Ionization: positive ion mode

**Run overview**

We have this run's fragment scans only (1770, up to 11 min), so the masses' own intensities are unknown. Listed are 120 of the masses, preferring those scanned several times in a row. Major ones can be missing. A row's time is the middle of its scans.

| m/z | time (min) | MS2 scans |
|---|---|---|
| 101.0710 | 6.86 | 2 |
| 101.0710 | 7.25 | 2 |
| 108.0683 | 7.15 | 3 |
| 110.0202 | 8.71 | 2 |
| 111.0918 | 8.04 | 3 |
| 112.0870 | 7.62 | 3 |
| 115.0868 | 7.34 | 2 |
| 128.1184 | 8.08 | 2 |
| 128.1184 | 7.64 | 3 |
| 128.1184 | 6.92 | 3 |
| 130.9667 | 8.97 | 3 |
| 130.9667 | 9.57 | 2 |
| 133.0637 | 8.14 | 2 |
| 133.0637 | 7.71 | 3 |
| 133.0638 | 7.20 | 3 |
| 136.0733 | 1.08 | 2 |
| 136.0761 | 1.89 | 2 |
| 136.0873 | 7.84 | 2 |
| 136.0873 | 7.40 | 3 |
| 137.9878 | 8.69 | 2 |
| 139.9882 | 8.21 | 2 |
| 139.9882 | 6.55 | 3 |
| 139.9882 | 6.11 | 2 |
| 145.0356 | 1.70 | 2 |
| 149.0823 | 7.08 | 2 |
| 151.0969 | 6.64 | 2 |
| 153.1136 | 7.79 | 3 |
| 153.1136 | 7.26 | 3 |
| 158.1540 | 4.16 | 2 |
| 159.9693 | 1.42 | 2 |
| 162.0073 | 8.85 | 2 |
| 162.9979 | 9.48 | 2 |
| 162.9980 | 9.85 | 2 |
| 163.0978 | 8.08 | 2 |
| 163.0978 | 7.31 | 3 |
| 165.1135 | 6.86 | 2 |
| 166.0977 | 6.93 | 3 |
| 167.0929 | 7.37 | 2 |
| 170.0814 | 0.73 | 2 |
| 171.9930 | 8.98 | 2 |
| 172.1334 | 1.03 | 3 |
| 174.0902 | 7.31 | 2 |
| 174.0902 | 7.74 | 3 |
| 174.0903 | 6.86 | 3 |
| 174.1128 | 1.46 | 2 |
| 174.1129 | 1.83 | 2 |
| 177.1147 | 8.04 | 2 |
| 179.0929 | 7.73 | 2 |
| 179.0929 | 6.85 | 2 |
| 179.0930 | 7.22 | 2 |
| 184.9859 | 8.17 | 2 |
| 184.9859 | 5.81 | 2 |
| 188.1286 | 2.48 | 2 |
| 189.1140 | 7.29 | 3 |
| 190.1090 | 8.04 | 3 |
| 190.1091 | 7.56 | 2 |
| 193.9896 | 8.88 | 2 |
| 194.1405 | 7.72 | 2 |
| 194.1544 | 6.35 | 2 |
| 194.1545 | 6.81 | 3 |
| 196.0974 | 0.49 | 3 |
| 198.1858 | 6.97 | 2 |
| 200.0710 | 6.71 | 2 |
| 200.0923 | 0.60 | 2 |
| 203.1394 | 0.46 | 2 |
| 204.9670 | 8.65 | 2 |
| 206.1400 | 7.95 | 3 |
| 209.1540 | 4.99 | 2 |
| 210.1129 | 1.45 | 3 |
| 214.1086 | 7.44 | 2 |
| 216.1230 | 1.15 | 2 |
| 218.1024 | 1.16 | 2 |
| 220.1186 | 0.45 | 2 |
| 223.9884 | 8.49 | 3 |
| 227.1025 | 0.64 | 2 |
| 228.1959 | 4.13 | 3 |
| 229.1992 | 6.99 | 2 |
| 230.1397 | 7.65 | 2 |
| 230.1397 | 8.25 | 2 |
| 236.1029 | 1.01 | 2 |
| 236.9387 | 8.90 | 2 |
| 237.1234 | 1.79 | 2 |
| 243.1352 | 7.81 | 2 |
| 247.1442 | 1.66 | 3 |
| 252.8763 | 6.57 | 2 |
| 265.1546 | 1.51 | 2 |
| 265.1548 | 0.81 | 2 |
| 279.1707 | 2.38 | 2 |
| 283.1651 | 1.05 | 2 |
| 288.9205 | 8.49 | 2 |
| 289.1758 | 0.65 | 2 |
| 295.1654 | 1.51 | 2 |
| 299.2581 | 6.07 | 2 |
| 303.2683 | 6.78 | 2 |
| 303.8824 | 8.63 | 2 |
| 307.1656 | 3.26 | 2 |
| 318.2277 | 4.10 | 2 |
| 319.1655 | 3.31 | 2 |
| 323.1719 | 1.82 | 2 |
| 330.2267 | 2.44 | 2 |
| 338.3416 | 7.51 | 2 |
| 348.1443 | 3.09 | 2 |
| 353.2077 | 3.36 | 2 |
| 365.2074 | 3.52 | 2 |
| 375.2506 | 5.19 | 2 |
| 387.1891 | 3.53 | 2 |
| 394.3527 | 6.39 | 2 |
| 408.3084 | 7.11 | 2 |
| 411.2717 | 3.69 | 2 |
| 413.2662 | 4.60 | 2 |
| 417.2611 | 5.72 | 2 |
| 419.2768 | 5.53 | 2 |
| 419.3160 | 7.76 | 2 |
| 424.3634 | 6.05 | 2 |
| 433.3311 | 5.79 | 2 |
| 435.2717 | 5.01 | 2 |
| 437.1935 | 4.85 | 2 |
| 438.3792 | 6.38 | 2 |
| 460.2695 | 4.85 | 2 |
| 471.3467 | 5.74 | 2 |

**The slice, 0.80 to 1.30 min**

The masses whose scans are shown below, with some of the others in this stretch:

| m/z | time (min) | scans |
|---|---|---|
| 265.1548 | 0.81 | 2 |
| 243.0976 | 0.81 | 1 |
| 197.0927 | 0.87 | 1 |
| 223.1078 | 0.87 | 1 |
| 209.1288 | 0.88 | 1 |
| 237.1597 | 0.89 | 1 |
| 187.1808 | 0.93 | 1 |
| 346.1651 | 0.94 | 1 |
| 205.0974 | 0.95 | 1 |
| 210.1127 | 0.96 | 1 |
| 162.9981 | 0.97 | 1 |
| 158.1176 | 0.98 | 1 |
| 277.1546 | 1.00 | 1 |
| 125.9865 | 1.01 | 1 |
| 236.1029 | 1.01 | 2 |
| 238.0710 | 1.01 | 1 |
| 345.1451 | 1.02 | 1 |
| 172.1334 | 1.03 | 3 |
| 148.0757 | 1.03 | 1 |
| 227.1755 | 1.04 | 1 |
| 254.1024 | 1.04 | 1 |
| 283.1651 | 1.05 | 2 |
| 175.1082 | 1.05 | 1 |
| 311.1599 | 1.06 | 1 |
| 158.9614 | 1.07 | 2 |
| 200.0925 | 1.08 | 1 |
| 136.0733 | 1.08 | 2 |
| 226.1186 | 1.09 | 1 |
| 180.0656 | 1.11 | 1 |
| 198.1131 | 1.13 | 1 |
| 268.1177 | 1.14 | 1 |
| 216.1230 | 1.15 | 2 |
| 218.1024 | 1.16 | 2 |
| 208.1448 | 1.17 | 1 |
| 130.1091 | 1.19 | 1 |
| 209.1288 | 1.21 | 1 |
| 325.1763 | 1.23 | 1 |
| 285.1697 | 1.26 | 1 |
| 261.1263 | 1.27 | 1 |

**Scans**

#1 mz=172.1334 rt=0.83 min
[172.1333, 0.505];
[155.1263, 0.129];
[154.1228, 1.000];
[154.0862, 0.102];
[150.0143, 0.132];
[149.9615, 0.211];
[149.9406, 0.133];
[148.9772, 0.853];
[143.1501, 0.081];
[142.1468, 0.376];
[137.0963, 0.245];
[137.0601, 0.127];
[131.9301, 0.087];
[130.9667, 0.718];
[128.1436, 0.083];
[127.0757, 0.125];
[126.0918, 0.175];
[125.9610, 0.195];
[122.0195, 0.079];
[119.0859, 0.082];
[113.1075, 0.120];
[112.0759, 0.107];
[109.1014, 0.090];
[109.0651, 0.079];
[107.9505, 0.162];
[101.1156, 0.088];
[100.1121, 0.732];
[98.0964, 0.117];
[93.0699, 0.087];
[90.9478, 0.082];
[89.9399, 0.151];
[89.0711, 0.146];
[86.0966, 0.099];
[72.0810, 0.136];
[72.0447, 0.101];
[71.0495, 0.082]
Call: [M+H]+ of C9H17NO2; probably gabapentin, NCC1(CC(=O)O)CCCCC1 or a near isomer.

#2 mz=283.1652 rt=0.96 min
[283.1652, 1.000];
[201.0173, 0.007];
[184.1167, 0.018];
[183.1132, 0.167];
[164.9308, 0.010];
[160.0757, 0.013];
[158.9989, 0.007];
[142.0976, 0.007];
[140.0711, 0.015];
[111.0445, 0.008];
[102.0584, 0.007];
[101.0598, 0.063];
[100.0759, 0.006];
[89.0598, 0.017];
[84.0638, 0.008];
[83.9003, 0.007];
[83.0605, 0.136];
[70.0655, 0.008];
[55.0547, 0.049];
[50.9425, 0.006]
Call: Best ion formula, uncertain: C14H23N2O4+. (p = 0.62).
Structure candidates for C14H23N2O4 [M]+, most likely first: 0.16 Cc1n(CCCCC(=O)O)cc[n+]1CCCCC(=O)O (in silico) | 0.84 something else
Fragment ions: 55.0547 C4H7+ | 70.0655 C4H8N+ | 83.0605 C4H7N2+ | 101.0598 C5H9O2+ | 111.0445 C6H7O2+ | 140.0711 C7H10NO2+ | 183.1132 C9H15N2O2+ | 283.1652 precursor

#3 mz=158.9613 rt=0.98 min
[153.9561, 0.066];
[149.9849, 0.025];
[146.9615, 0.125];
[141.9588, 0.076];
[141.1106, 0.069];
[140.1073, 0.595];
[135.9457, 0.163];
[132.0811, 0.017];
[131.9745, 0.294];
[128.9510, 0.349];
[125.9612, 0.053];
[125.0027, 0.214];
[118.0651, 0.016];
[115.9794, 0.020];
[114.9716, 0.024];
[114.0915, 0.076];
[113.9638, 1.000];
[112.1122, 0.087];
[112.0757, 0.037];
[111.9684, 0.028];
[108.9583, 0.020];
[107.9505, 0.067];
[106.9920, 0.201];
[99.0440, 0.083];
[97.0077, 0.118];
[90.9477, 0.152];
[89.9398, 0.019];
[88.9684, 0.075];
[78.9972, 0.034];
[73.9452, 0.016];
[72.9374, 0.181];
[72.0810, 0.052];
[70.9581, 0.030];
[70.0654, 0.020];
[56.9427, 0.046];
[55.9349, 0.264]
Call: Reads as salt cluster ion. (p = 0.80)

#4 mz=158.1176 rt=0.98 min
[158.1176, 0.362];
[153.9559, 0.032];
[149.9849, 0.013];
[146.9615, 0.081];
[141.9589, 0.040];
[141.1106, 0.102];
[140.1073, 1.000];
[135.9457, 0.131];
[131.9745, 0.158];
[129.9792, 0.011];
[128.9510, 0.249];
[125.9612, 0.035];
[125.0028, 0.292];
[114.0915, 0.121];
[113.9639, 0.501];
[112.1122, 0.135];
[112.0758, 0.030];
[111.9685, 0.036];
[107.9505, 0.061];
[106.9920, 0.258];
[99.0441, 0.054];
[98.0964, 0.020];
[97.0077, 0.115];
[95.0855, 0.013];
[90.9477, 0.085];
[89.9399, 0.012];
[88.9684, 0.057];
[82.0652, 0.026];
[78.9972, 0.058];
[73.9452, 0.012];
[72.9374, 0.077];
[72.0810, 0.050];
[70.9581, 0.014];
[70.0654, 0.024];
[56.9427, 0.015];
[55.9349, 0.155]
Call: The ion is C8H16NO2+. Some main peaks are unassigned, so the spectrum may be mixed.

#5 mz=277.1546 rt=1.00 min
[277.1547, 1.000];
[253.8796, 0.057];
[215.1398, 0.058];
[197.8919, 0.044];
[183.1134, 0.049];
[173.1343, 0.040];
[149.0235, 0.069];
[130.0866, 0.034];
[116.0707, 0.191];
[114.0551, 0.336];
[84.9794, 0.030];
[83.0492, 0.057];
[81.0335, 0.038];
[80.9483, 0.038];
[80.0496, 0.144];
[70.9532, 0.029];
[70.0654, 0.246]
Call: [M]+ of C15H21N2O3; best candidate, uncertain: O=C(O)C1CCCN1C(=O)CCCC[n+]1ccccc1. (p = 0.67). Class: Carboxylic acids and derivatives.
Structure candidates for C15H21N2O3 [M]+, most likely first: 0.67 O=C(O)C1CCCN1C(=O)CCCC[n+]1ccccc1 | 0.33 something else
Fragment ions: 70.0654 C4H8N+ | 80.0496 C5H6N+ | 81.0335 C5H5O+ | 83.0492 C5H7O+ | 114.0551 C5H8NO2+ | 116.0707 C5H10NO2+ | 130.0866 C6H12NO2+ | 149.0235 C8H5O3+ | 183.1134 C9H15N2O2+ (loss of C6H6O) | 277.1547 precursor

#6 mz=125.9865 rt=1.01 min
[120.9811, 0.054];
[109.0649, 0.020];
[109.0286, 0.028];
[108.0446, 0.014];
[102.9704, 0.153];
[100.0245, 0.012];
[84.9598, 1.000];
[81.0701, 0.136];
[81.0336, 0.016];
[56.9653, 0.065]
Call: Reads as calcium adduct ion (CaC3H4NO2+). (p = 0.65)

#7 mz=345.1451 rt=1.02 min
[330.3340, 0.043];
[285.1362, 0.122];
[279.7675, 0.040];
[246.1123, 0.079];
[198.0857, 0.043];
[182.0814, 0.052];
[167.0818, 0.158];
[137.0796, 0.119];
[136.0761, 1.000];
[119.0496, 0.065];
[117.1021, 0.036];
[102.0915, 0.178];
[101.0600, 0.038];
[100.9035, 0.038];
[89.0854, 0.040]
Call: [M+H]+ of C18H20N2O5; probably Tyr-Tyr, NC(Cc1ccc(O)cc1)C(=O)NC(Cc1ccc(O)cc1)C(=O)O or a near isomer. (p = 0.74).
Fragment ions: 102.0915 C5H12NO+ | 119.0496 C8H7O+ | 136.0761 C8H10NO+ | 167.0818 C8H11N2O2+ | 182.0814 C9H12NO3+ | 246.1123 C14H16NO3+ (loss of C4H5NO2) | 285.1362 C17H19NO3+•

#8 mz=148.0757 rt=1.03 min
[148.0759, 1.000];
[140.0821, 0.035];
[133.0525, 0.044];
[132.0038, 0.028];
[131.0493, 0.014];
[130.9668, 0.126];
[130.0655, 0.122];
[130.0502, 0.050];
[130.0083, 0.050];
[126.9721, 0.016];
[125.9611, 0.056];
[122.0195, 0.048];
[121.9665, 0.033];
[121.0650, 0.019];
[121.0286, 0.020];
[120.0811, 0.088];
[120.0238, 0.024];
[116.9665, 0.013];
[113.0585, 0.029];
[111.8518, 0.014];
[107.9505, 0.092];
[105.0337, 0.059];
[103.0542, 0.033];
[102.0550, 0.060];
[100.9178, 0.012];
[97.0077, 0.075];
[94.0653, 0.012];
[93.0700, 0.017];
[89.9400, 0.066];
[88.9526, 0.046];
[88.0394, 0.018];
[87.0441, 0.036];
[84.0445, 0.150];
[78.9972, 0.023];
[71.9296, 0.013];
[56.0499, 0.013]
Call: Ion C9H10NO+, likely [M+H]+ of C9H9NO; structure open.

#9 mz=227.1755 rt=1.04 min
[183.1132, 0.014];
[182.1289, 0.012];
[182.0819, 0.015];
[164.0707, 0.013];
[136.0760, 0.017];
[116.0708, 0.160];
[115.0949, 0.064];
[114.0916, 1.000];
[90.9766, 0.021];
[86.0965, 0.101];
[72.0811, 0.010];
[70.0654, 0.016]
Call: The ion is C12H23N2O2+. (p = 0.92).
Fragment ions: 86.0965 C5H12N+ | 114.0916 C6H12NO+ | 116.0708 C5H10NO2+

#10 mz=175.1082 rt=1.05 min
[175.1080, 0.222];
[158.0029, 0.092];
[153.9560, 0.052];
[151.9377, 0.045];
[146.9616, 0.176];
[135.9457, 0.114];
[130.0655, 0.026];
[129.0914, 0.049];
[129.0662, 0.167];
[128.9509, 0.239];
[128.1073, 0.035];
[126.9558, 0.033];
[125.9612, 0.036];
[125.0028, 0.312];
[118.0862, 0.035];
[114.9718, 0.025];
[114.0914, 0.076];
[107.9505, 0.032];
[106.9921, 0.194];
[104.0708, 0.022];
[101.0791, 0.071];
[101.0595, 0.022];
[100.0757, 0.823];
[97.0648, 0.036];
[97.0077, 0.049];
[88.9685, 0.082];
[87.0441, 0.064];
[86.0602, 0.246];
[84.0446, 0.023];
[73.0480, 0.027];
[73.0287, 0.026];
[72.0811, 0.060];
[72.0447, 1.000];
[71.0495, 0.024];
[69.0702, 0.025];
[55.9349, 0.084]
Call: Neutral losses: C2H6O to 129.0662, C2H5NO2 to 100.0757. Small ions: 129.0662 C5H9N2O2+, 114.0914 C6H12NO+, 100.0757 C5H10NO+, 87.0441 C4H7O2+, 86.0602 C4H8NO+, 72.0811 C4H10N+, 72.0447 C3H6NO+.

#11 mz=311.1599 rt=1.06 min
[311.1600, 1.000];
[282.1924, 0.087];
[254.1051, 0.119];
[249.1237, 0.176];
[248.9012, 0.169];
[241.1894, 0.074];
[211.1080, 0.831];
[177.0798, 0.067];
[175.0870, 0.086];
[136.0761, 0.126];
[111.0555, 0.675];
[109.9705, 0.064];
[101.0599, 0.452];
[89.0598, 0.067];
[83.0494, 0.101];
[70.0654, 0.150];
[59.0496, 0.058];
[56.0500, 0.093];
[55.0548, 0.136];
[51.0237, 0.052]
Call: Best ion formula, uncertain: C15H23N2O5+. Possibly formed in the source. (p = 0.68).
Fragment ions: 51.0237 C4H3+ | 55.0548 C4H7+ | 56.0500 C3H6N+ | 59.0496 C3H7O+ | 70.0654 C4H8N+ | 83.0494 C5H7O+ | 89.0598 C4H9O2+ | 101.0599 C5H9O2+ | 111.0555 C5H7N2O+ | 136.0761 C8H10NO+ | 175.0870 C10H11N2O+ | 211.1080 C10H15N2O3+ | 249.1237 C13H17N2O3+ (loss of C2H6O2) | 311.1600 precursor

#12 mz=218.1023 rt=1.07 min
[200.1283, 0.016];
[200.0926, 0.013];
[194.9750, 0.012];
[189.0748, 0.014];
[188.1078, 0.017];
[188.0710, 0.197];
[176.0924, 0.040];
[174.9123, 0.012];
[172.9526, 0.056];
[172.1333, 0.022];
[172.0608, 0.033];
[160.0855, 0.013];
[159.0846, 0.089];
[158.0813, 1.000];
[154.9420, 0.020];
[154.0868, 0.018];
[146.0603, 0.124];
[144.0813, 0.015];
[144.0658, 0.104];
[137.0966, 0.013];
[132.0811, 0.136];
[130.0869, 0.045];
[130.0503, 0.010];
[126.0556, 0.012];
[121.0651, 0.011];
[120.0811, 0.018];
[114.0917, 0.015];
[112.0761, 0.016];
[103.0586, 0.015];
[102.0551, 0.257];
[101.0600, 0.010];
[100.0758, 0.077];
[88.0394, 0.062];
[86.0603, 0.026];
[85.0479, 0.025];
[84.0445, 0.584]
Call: [M+H]+ of C9H15NO5; best candidate, uncertain: 4-acetamido-5-ethoxy-5-oxopentanoic acid, CCOC(=O)C(CCC(=O)O)NC(C)=O. (p = 0.62).
Structure candidates for C9H15NO5 [M+H]+, most likely first: 0.62 4-acetamido-5-ethoxy-5-oxopentanoic acid, CCOC(=O)C(CCC(=O)O)NC(C)=O | 0.04 2-(butanoylamino)pentanedioic acid, CCCC(=O)NC(CCC(=O)O)C(=O)O | 0.04 2-acetamido-5-ethoxy-5-oxopentanoic acid, CCOC(=O)CCC(NC(C)=O)C(=O)O | 0.30 something else
Fragment ions: 84.0445 C4H6NO+ | 88.0394 C3H6NO2+ | 100.0758 C5H10NO+ | 102.0551 C4H8NO2+ | 130.0869 C6H12NO2+ (loss of C3H4O3) | 144.0658 C6H10NO3+ (loss of C3H6O2) | 146.0603 C9H8NO+ | 158.0813 C7H12NO3+ (loss of C2H4O2) | 176.0924 C7H14NO4+ (loss of C2H2O)

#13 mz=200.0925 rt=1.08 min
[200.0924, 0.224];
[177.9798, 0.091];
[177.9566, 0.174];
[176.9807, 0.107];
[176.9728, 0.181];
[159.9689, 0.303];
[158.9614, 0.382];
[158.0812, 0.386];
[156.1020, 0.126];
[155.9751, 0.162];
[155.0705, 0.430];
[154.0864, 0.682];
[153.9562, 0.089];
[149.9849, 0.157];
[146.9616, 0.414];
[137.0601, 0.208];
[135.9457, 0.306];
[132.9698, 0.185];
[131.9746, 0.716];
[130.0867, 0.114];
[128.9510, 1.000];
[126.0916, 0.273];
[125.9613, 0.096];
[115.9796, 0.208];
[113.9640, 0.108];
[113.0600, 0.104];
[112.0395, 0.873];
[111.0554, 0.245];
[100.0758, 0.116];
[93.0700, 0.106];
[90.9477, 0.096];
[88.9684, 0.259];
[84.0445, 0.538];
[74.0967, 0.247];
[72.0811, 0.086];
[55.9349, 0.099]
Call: Best ion formula, uncertain: C9H14NO4+. A better scan would help confirm this. Some main peaks are unassigned, so the spectrum may be mixed.

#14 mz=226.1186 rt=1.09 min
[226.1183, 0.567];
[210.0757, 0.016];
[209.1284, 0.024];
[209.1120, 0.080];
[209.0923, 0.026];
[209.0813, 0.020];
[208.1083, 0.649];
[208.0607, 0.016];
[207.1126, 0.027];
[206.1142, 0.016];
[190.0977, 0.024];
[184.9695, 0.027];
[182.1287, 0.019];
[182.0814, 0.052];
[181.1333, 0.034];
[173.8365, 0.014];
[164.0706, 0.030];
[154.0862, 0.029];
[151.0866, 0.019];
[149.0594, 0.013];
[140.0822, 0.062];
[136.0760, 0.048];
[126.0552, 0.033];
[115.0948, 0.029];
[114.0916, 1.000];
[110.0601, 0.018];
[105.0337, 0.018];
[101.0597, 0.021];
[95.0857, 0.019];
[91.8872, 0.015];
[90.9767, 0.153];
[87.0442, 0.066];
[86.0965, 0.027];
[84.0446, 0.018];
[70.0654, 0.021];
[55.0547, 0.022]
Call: Ion C10H16N3O3+, likely [M+H]+ of C10H15N3O3; structure open. (p = 0.86).
Fragment ions: 87.0442 C4H7O2+ | 114.0916 C6H12NO+ | 136.0760 C8H10NO+ (loss of C2H6N2O2) | 140.0822 C6H10N3O+ (loss of C4H6O2) | 182.0814 C9H12NO3+ (loss of CH4N2) | 208.1083 C10H14N3O2+ (loss of H2O) | 226.1183 precursor

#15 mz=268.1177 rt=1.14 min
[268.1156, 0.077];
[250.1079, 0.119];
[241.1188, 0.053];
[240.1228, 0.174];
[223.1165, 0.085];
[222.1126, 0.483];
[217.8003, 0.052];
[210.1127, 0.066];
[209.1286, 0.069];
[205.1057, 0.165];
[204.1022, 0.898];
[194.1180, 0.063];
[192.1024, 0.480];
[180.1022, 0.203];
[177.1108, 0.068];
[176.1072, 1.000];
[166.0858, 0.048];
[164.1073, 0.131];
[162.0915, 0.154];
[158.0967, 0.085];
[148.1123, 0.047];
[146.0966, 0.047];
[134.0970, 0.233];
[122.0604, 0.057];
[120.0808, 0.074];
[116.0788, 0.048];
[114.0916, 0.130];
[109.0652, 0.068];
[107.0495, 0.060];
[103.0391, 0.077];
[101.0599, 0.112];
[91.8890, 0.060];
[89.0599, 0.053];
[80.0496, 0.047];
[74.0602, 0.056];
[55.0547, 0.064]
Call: The ion is C13H18NO5+. (p = 0.99).
Fragment ions: 55.0547 C4H7+ | 74.0602 C3H8NO+ | 80.0496 C5H6N+ | 89.0599 C4H9O2+ | 101.0599 C5H9O2+ | 103.0391 C4H7O3+ | 107.0495 C7H7O+ | 109.0652 C7H9O+ | 114.0916 C6H12NO+ | 120.0808 C8H10N+ | 122.0604 C7H8NO+ | 134.0970 C9H12N+ | 146.0966 C10H12N+ | 148.1123 C10H14N+ | 158.0967 C11H12N+ | 162.0915 C10H12NO+ | 164.1073 C10H14NO+ | 166.0858 C9H12NO2+ | 176.1072 C11H14NO+ (loss of C2H4O4) | 180.1022 C10H14NO2+ (loss of C3H4O3) | 192.1024 C11H14NO2+ (loss of C2H4O3) | 194.1180 C11H16NO2+ (loss of C2H2O3) | 204.1022 C12H14NO2+ (loss of CH2O2 + H2O) | 210.1127 C11H16NO3+ (loss of C2H2O2) | 222.1126 C12H16NO3+ (loss of CH2O2) | 240.1228 C12H18NO4+ (loss of CO) | 250.1079 C13H16NO4+ (loss of H2O) | 268.1156 precursor

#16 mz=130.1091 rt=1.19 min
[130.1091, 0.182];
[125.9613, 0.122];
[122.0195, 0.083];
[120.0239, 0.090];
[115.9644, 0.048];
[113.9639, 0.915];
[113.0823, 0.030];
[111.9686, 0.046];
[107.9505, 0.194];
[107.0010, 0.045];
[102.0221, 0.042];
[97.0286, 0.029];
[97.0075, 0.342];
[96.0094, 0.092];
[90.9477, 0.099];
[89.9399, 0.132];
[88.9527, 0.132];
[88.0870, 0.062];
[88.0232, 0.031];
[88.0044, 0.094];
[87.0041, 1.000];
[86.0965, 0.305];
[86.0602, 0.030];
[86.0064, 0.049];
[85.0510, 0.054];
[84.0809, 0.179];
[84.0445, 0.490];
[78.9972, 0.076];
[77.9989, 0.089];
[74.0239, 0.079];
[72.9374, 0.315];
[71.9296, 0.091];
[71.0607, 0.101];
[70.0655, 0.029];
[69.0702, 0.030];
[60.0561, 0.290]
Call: Ion C4H12N5+, likely [M+H]+ of C4H11N5; structure open. Some main peaks are unassigned, so the spectrum may be mixed.

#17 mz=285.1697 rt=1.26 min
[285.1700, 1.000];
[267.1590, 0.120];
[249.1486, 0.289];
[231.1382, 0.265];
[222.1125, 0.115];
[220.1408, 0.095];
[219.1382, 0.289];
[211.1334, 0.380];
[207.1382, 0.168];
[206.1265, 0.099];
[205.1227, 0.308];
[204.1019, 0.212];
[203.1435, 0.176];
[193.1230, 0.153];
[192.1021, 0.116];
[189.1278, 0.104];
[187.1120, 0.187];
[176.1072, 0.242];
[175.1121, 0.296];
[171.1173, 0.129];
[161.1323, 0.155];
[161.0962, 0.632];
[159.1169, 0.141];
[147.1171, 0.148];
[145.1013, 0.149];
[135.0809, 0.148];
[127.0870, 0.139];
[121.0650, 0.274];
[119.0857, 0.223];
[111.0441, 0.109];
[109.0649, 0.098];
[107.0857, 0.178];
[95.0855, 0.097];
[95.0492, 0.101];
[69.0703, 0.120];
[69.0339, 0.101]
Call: Neutral losses: H2O to 267.1590, 2 H2O to 249.1486, 3 H2O to 231.1382. Small ions: 161.1323 C12H17+, 147.1171 C11H15+, 135.0809 C9H11O+, 127.0870 C6H11N2O+, 121.0650 C8H9O+, 119.0857 C9H11+, 111.0441 C6H7O2+, 109.0649 C7H9O+, 107.0857 C8H11+, 95.0855 C7H11+, 95.0492 C6H7O+, 69.0703 C5H9+, 69.0339 C4H5O+.

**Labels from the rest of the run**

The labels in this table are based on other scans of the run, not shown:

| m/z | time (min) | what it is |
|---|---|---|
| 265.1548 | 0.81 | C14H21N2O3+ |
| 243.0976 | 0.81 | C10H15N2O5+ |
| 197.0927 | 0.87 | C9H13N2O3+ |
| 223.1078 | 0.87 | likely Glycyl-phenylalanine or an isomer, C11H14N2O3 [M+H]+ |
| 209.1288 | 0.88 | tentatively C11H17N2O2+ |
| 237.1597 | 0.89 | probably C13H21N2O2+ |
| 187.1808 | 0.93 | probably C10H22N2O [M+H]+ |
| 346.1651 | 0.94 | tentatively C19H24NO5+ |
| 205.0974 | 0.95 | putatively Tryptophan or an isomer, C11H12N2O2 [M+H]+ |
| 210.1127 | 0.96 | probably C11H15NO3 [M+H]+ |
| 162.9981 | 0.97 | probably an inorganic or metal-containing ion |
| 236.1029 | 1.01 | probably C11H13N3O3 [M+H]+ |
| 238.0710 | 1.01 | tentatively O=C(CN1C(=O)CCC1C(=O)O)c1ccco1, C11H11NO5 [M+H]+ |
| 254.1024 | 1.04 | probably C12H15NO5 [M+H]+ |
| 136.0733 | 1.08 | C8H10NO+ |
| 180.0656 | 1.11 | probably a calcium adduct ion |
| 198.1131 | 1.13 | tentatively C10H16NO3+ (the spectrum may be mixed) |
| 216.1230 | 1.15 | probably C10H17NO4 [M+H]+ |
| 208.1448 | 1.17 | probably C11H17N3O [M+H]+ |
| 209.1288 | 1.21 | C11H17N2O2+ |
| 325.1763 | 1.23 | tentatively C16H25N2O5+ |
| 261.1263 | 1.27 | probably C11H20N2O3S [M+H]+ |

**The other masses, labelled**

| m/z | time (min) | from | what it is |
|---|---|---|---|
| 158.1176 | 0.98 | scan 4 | probably C8H16NO2+ (the spectrum may be mixed) |
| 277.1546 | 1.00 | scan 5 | tentatively O=C(O)C1CCCN1C(=O)CCCC[n+]1ccccc1, C15H21N2O3 [M]+ |
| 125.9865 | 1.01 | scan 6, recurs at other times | probably a calcium adduct ion (perhaps background, or a peak's tail) |
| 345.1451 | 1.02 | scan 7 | likely Tyr-Tyr or an isomer, C18H20N2O5 [M+H]+ |
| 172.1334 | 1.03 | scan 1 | likely gabapentin or an isomer, C9H17NO2 [M+H]+ |
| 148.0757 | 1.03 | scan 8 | probably C9H9NO [M+H]+ |
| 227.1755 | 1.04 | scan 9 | C12H23N2O2+ |
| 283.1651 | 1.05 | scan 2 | tentatively C14H23N2O4+ |
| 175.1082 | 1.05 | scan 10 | unknown |
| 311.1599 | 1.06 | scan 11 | tentatively C15H23N2O5+ |
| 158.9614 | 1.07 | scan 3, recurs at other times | probably a salt cluster ion (perhaps background, or a peak's tail) |
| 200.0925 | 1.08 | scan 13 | tentatively C9H14NO4+ (the spectrum may be mixed) |
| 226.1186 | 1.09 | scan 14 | probably C10H15N3O3 [M+H]+ |
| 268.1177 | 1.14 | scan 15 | C13H18NO5+ |
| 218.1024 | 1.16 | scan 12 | tentatively 4-acetamido-5-ethoxy-5-oxopentanoic acid, C9H15NO5 [M+H]+ |
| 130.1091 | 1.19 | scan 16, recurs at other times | probably C4H11N5 [M+H]+ (the spectrum may be mixed) (perhaps background, or a peak's tail) |
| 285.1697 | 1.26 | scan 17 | unknown |